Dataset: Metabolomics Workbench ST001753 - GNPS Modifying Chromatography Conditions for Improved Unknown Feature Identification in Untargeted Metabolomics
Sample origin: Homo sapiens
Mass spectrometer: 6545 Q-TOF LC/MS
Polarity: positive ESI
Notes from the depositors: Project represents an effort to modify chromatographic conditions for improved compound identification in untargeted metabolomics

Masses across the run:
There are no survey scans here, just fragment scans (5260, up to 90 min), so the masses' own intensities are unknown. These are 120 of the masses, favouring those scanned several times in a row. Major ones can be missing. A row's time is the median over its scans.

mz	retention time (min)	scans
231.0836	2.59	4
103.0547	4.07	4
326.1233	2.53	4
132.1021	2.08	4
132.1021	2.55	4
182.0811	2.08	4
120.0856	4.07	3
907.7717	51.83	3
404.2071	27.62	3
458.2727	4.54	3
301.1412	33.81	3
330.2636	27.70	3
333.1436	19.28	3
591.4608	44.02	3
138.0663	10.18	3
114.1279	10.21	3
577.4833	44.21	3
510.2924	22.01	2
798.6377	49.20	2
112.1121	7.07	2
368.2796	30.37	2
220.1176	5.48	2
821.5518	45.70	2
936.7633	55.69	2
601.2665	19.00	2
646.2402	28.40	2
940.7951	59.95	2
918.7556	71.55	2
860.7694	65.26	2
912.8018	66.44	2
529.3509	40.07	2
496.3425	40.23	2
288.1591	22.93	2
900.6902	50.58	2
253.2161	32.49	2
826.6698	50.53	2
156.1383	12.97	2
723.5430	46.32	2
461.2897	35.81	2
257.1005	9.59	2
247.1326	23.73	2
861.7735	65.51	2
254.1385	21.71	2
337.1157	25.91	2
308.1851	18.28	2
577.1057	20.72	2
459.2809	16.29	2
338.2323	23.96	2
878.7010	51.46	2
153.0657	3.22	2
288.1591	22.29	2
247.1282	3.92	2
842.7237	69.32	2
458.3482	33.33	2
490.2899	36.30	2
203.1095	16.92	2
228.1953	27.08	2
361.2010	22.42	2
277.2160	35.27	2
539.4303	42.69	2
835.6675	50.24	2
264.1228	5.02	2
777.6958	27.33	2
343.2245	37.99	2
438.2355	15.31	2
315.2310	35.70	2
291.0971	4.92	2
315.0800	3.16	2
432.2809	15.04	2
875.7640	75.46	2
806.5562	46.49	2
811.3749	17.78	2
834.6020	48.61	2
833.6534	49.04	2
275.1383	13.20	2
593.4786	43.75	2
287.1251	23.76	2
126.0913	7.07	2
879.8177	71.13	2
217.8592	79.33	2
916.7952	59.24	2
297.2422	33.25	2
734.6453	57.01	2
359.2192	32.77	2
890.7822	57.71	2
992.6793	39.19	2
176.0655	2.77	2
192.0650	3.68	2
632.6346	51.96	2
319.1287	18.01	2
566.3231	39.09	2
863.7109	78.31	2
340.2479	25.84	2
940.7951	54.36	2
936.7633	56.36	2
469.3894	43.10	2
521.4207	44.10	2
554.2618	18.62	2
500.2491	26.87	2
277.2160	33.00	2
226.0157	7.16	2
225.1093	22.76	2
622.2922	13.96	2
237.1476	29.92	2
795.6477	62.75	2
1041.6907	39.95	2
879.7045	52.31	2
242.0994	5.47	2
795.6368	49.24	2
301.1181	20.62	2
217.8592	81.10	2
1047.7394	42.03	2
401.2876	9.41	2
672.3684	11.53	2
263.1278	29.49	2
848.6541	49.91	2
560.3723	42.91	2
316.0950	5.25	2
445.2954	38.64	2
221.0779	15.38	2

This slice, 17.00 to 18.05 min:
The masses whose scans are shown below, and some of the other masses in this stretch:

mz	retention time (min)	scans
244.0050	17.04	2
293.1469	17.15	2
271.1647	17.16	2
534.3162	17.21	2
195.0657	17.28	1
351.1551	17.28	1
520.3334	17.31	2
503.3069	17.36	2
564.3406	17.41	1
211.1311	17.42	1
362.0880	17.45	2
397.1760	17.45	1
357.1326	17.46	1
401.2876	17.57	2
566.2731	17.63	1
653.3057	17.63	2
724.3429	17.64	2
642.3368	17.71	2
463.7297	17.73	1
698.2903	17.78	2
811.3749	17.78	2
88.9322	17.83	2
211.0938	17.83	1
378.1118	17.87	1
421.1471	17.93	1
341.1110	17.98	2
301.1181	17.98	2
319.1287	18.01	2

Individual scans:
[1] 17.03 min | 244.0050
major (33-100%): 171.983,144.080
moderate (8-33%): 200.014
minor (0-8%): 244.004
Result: Neutral losses: CO2 to 200.014. Formula: undetermined. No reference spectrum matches.

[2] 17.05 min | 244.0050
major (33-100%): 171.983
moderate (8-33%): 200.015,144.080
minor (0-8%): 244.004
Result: Neutral losses: CO2 to 200.015. Formula: undetermined. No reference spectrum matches.

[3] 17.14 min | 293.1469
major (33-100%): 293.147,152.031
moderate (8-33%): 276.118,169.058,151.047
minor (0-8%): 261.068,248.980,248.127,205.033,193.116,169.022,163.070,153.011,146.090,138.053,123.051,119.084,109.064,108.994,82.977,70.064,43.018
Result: Tentatively the lipid FA 8:1 amide of glutamine (C13H22N2O4, [M+Na]+).
Annotated peaks: 293.147 = C13H22N2NaO4+ (precursor) | 169.058 = C5H10N2NaO3+ loss of C8H12O | 169.022 = C4H6N2NaO4+ loss of C9H16 | 152.031 = C5H7NNaO3+ loss of C8H15NO | 151.047 = C5H8N2NaO2+ loss of C8H14O2 | 138.053 = C5H9NNaO2+ loss of C8H13NO2 | 109.064 = C7H9O+ loss of C6H13N2NaO3 | 43.018 = C2H3O+

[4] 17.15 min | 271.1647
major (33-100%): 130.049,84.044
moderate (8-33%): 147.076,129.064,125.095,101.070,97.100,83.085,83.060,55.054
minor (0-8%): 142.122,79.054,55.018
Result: Comes out with scan 3, and the two masses fit one molecule, C13H22N2O4, as [M+Na]+ there and [M+H]+ here. So this ion is probably C13H23N2O4+.
Annotated peaks: 147.076 = C5H11N2O3+ loss of C8H12O | 142.122 = C8H16NO+ loss of C5H7NO3 | 130.049 = C5H8NO3+ loss of C8H15NO | 125.095 = C8H13O+ loss of C5H10N2O3 | 101.070 = C4H9N2O+ loss of C9H14O3 | 97.100 = C7H13+ loss of C6H10N2O4 | 84.044 = C4H6NO+ loss of C9H17NO3 | 83.085 = C6H11+ loss of C7H12N2O4 | 83.060 = C4H7N2+ loss of C9H16O4 | 79.054 = C6H7+ loss of C7H16N2O4 | 55.054 = C4H7+ | 55.018 = C3H3O+

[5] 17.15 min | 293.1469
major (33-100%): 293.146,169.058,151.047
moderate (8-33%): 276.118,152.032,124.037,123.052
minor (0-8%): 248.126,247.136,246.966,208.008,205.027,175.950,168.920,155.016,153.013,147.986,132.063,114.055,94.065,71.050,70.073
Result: Tentatively the lipid FA 8:1 amide of glutamine (C13H22N2O4, [M+Na]+).
Annotated peaks: 293.146 = C13H22N2NaO4+ (precursor) | 248.126 = C12H19NNaO3+ loss of CH3NO | 169.058 = C5H10N2NaO3+ loss of C8H12O | 152.032 = C5H7NNaO3+ loss of C8H15NO | 151.047 = C5H8N2NaO2+ loss of C8H14O2 | 124.037 = C4H7NNaO2+ loss of C9H15NO2 | 123.052 = C4H8N2NaO+ loss of C9H14O3 | 114.055 = C5H8NO2+ loss of C8H14NNaO2 | 94.065 = C6H8N+ loss of C7H14NNaO4

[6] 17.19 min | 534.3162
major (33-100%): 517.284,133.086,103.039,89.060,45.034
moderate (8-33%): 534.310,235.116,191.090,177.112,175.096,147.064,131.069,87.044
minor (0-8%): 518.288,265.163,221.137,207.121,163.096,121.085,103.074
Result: By mass alone: 133.086 C6H13O3+, 121.085 C5H13O3+, 103.039 C4H7O3+, 89.060 C4H9O2+, 87.044 C4H7O2+, 45.034 C2H5O+. Formula: undetermined. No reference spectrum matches.

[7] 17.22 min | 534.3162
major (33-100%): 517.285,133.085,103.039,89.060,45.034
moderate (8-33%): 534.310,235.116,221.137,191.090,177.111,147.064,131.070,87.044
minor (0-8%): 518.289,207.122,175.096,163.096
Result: By mass alone: 103.039 C4H7O3+, 89.060 C4H9O2+, 87.044 C4H7O2+, 45.034 C2H5O+. Formula: undetermined. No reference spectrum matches.

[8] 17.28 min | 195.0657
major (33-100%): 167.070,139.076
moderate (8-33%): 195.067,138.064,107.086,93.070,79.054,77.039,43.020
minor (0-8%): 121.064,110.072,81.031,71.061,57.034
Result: Ion formula C10H11O4+; adduct and structure open.
Annotated peaks: 195.067 = C10H11O4+ (precursor) | 167.070 = C9H11O3+ loss of CO | 139.076 = C8H11O2+ loss of C2O2 | 121.064 = C8H9O+ loss of C2H2O3 | 107.086 = C8H11+ loss of C2O4 | 93.070 = C7H9+ loss of C3H2O4 | 79.054 = C6H7+ loss of C4H4O4 | 77.039 = C6H5+ loss of C4H6O4 | 57.034 = C3H5O+ loss of C7H6O3

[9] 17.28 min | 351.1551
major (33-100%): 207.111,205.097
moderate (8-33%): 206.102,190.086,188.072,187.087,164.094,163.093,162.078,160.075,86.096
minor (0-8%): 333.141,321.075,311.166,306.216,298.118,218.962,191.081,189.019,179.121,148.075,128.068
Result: Tentative composition C17H23N2O6+.
Annotated peaks: 205.097 = C11H13N2O2+ loss of C6H10O4 | 191.081 = C10H11N2O2+ loss of C7H12O4 | 190.086 = C11H12NO2+ loss of C6H11NO4 | 187.087 = C11H11N2O+ loss of C6H12O5 | 164.094 = C9H12N2O+• | 162.078 = C9H10N2O+• | 160.075 = C10H10NO+ loss of C7H13NO5 | 148.075 = C9H10NO+ | 86.096 = C5H12N+

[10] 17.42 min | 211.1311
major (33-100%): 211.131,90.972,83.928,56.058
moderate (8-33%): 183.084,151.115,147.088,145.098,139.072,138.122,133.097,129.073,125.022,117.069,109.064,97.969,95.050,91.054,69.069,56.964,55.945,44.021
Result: By mass alone: 109.064 C7H9O+, 91.054 C7H7+, 69.069 C5H9+. Formula: undetermined. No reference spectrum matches.

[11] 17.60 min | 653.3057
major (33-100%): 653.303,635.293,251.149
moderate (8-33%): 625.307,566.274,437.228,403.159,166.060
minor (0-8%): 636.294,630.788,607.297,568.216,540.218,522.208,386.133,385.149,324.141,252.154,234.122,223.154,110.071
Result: Ion C31H41N8O8+, likely [M+H]+ of C31H40N8O8; structure open. Class: Carboxylic acids and derivatives.
Ranked candidates for C31H40N8O8 [M+H]+: CCC(C)C1NC(=O)C(Cc2cnc[nH]2)NC(=O)C(Cc2c[nH]c3ccccc23)NC(=O)C(CCC(=O)O)NC(=O)C(CO)NC1=O (in silico) (0.11) | CC(C)CC1NC(=O)C(Cc2cnc[nH]2)NC(=O)C(Cc2c[nH]c3ccccc23)NC(=O)C(CCC(=O)O)NC(=O)C(CO)NC1=O (in silico) (0.05) | other (0.84)
Annotated peaks: 653.303 = C31H41N8O8+ (precursor) | 635.293 = C31H39N8O7+ loss of H2O | 625.307 = C30H41N8O7+ loss of CO | 607.297 = C30H39N8O6+ loss of CH2O2 | 540.218 = C25H30N7O7+ loss of C6H11NO | 386.133 = C19H20N3O6+ | 324.141 = C12H18N7O4+ | 234.122 = C12H16N3O2+ | 223.154 = C10H23O5+ | 166.060 = C7H8N3O2+ | 110.071 = C5H8N3+

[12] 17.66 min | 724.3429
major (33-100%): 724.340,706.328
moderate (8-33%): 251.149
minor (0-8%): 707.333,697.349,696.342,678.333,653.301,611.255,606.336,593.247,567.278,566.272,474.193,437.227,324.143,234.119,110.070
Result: Ion C34H46N9O9+, likely [M+H]+ of C34H45N9O9; structure open.
Ranked candidates for C34H45N9O9 [M+H]+: CCC(C)C1NC(=O)C(Cc2cnc[nH]2)NC(=O)C(Cc2c[nH]c3ccccc23)NC(=O)C(CCC(=O)O)NC(=O)C(CO)NC(=O)C(C)NC1=O (in silico) (0.06) | CC(C)CC1NC(=O)C(C)NC(=O)C(CO)NC(=O)C(CCC(=O)O)NC(=O)C(Cc2c[nH]c3ccccc23)NC(=O)C(Cc2cnc[nH]2)NC1=O (in silico) (0.04) | other (0.90)
Annotated peaks: 724.340 = C34H46N9O9+ (precursor) | 706.328 = C34H44N9O8+ loss of H2O | 696.342 = C33H46N9O8+ loss of CO | 678.333 = C33H44N9O7+ loss of CH2O2 | 653.301 = C31H41N8O8+ loss of C3H5NO | 611.255 = C28H35N8O8+ loss of C6H11NO | 474.193 = C17H28N7O9+ | 234.119 = C7H16N5O4+ | 110.070 = C5H8N3+

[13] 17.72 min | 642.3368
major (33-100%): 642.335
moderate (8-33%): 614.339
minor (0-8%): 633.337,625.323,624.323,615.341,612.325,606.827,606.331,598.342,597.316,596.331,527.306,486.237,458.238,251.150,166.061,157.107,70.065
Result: Neutral losses: H2O to 624.323, CO to 614.339, CH2O to 612.325. By mass alone: 70.065 C4H8N+. Formula: undetermined. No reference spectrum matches.

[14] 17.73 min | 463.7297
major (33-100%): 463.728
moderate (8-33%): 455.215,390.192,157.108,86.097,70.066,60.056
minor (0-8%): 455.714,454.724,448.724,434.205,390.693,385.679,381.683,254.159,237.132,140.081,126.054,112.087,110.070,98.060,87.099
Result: By mass alone: 157.108 C6H13N4O+, 110.070 C5H8N3+, 98.060 C5H8NO+, 86.097 C5H12N+, 70.066 C4H8N+. Formula: undetermined. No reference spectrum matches.

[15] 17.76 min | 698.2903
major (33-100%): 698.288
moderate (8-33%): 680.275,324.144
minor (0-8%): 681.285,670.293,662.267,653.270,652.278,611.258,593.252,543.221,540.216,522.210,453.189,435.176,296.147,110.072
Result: Ion C31H40N9O10+, likely [M+H]+ of C31H39N9O10; structure open. Class: Carboxylic acids and derivatives.
Ranked candidates for C31H39N9O10 [M+H]+: CC1NC(=O)C(CO)NC(=O)C(Cc2cnc[nH]2)NC(=O)C(Cc2c[nH]c3ccccc23)NC(=O)C(CCC(=O)O)NC(=O)C(CO)NC1=O (in silico) (0.05) | CC1NC(=O)C(CO)NC(=O)C(CCC(=O)O)NC(=O)C(Cc2c[nH]c3ccccc23)NC(=O)C(Cc2cnc[nH]2)NC(=O)C(CO)NC1=O (in silico) (0.05) | other (0.90)
Annotated peaks: 698.288 = C31H40N9O10+ (precursor) | 681.285 = C31H39N9O9+• | 680.275 = C31H38N9O9+ loss of H2O | 670.293 = C30H40N9O9+ loss of CO | 662.267 = C31H36N9O8+ loss of 2 H2O | 611.258 = C28H35N8O8+ loss of C3H5NO2 | 540.216 = C20H30N9O9+ loss of C11H10O | 110.072 = C5H8N3+

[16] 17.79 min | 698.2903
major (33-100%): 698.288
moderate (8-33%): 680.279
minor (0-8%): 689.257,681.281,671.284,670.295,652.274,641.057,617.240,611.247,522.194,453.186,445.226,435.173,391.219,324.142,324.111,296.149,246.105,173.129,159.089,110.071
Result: Ion C31H40N9O10+, likely [M+H]+ of C31H39N9O10; structure open. This scan alone may not settle the call.
Annotated peaks: 698.288 = C31H40N9O10+ (precursor) | 680.279 = C31H38N9O9+ loss of H2O | 670.295 = C30H40N9O9+ loss of CO | 617.240 = C27H35N7O10+• | 611.247 = C29H35N6O9+ loss of C2H5N3O | 522.194 = C21H28N7O9+ loss of C10H12N2O | 110.071 = C5H8N3+

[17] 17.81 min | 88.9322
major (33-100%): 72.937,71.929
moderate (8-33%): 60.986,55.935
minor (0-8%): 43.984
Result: Reads as inorganic or metal-containing ion.

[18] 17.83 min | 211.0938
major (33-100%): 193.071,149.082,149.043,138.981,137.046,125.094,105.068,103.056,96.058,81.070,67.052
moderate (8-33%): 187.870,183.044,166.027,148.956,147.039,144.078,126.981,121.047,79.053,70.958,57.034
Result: Neutral losses: C3H2O3 to 125.094. By mass alone: 81.070 C6H9+, 79.053 C6H7+. Formula: undetermined. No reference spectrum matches.

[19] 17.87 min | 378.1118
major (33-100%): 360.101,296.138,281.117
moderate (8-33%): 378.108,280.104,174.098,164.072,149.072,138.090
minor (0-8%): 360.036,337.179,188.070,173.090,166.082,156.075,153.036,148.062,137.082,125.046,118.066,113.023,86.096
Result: Tentative composition C17H20N3O5S+.
Ranked candidates for C17H19N3O5S [M+H]+: COc1ccc2nc(S(=O)(=O)Cc3ncc(CO)c(OC)c3C)[nH]c2c1 (0.44) | other (0.56)
Annotated peaks: 378.108 = C17H20N3O5S+ (precursor) | 360.101 = C17H18N3O4S+ loss of H2O | 296.138 = C17H18N3O2+ loss of H2O3S | 280.104 = C13H16N2O5+• | 188.070 = C11H10NO2+ loss of C6H10N2O3S | 166.082 = C4H12N3O4+ | 138.090 = C8H12NO+ | 113.023 = C5H5O3+ | 86.096 = C5H12N+

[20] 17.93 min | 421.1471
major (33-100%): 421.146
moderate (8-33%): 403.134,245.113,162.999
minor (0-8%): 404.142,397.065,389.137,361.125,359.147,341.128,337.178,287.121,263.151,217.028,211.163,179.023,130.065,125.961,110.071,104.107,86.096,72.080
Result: Neutral losses: H2O to 403.134, C2H4O2 to 361.125, C6H8O6 to 245.113. By mass alone: 130.065 C9H8N+, 104.107 C5H14NO+, 86.096 C5H12N+. Candidate ion formulas, none certain: C17H29N2O6S2+, score 0.13. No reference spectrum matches.

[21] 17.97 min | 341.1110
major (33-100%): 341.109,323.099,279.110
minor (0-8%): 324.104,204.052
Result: Tentative composition C16H18N2NaO5+.
Annotated peaks: 341.109 = C16H18N2NaO5+ (precursor) | 323.099 = C16H16N2NaO4+ loss of H2O | 279.110 = C15H16N2NaO2+ loss of CH2O3

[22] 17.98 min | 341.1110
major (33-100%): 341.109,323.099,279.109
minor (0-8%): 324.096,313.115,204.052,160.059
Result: Tentative composition C16H18N2NaO5+.
Annotated peaks: 341.109 = C16H18N2NaO5+ (precursor) | 323.099 = C16H16N2NaO4+ loss of H2O | 313.115 = C15H18N2NaO4+ loss of CO | 279.109 = C15H16N2NaO2+ loss of CH2O3 | 160.059 = C6H10NO4+ loss of C10H8NNaO

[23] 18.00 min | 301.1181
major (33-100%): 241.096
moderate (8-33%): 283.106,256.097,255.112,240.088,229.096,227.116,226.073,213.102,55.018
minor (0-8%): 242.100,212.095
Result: Ion C16H17N2O4+, likely [M+H]+ of C16H16N2O4; structure open.
Annotated peaks: 283.106 = C16H15N2O3+ loss of H2O | 256.097 = C15H14NO3+ loss of CH3NO | 255.112 = C15H15N2O2+ loss of CH2O2 | 241.096 = C14H13N2O2+ loss of C2H4O2 | 240.088 = C14H12N2O2+• | 229.096 = C13H13N2O2+ loss of C3H4O2 | 226.073 = C13H10N2O2+• | 213.102 = C13H13N2O+ loss of C3H4O3 | 55.018 = C3H3O+

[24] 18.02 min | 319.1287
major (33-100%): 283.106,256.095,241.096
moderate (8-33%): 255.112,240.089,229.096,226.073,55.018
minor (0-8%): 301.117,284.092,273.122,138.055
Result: Ion C16H19N2O5+, likely [M+H]+ of C16H18N2O5; structure open.
Ranked candidates for C16H18N2O5 [M+H]+: C=CC1=C(C)C(=O)NC1(O)C=C1NC(=O)C(CCC(=O)O)=C1C (0.19) | C=CC1=C(C)C(=O)NC1=CC1(O)NC(=O)C(CCC(=O)O)=C1C (0.08) | C=CC1=C(C)C(O)(C=C2NC(=O)C(CCC(=O)O)=C2C)NC1=O (0.06) | other (0.67)
Annotated peaks: 301.117 = C16H17N2O4+ loss of H2O | 284.092 = C16H14NO4+ loss of H2O + NH3 | 283.106 = C16H15N2O3+ loss of 2 H2O | 273.122 = C15H17N2O3+ loss of CH2O2 | 256.095 = C15H14NO3+ loss of CH5NO2 | 255.112 = C15H15N2O2+ loss of CH2O2 + H2O | 241.096 = C14H13N2O2+ loss of C2H6O3 | 229.096 = C13H13N2O2+ loss of C3H6O3 | 226.073 = C13H10N2O2+• | 138.055 = C7H8NO2+ loss of C9H11NO3 | 55.018 = C3H3O+

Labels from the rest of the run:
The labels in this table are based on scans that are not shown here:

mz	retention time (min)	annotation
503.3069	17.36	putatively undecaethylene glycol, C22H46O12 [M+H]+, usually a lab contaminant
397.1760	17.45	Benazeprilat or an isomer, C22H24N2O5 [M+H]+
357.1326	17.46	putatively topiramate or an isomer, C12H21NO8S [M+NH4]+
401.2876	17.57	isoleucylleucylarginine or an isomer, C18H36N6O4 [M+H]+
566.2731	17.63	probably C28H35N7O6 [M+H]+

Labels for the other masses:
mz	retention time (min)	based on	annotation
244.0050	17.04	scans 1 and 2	unlabelled
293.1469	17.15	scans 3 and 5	tentatively FA 8:1 amide of glutamine, C13H22N2O4 [M+Na]+
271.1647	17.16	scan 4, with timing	probably [M+H]+ of the molecule that gives 293.1469 (tentatively FA 8:1 amide of glutamine)
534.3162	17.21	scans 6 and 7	unlabelled
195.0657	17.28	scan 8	C10H11O4+
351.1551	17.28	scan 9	tentatively C17H23N2O6+
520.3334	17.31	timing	probably [M+NH4]+ of the molecule that gives 503.3069 (putatively undecaethylene glycol), usually a lab contaminant
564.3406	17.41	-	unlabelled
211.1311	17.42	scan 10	unlabelled
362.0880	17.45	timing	probably [M+Na]+ of the molecule that gives 357.1326 (putatively topiramate or an isomer)
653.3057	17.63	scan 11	probably C31H40N8O8 [M+H]+
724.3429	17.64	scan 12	probably C34H45N9O9 [M+H]+
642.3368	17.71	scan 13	unlabelled
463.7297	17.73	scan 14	unlabelled
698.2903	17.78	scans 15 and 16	probably C31H39N9O10 [M+H]+
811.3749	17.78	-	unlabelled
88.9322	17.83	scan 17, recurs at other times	probably an inorganic or metal-containing ion (perhaps background, or a peak's tail)
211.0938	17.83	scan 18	unlabelled
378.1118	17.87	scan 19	tentatively C17H20N3O5S+
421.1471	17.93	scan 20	unlabelled
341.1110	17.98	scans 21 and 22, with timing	probably [M+Na]+ of the molecule that gives 319.1287 (C16H18N2O5)
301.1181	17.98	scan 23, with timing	probably [M+H-H2O]+ of the molecule that gives 319.1287 (C16H18N2O5)
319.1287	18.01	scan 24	probably C16H18N2O5 [M+H]+

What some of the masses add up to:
- At 17.15 min, 2 masses probably come from one molecule, tentatively FA 8:1 amide of glutamine (C13H22N2O4): 293.1469 [M+Na]+ and 271.1647 [M+H]+.
- At 17.36 min, 2 masses probably come from one molecule, putatively undecaethylene glycol (C22H46O12), usually a lab contaminant: 503.3069 [M+H]+ and 520.3334 [M+NH4]+.
- At 17.46 min, 2 masses probably come from one molecule, putatively topiramate or an isomer (C12H21NO8S): 357.1326 [M+NH4]+ and 362.0880 [M+Na]+.
- At 18.01 min, 3 masses probably come from one molecule, C16H18N2O5: 319.1287 [M+H]+, 341.1110 [M+Na]+ and 301.1181 [M+H-H2O]+.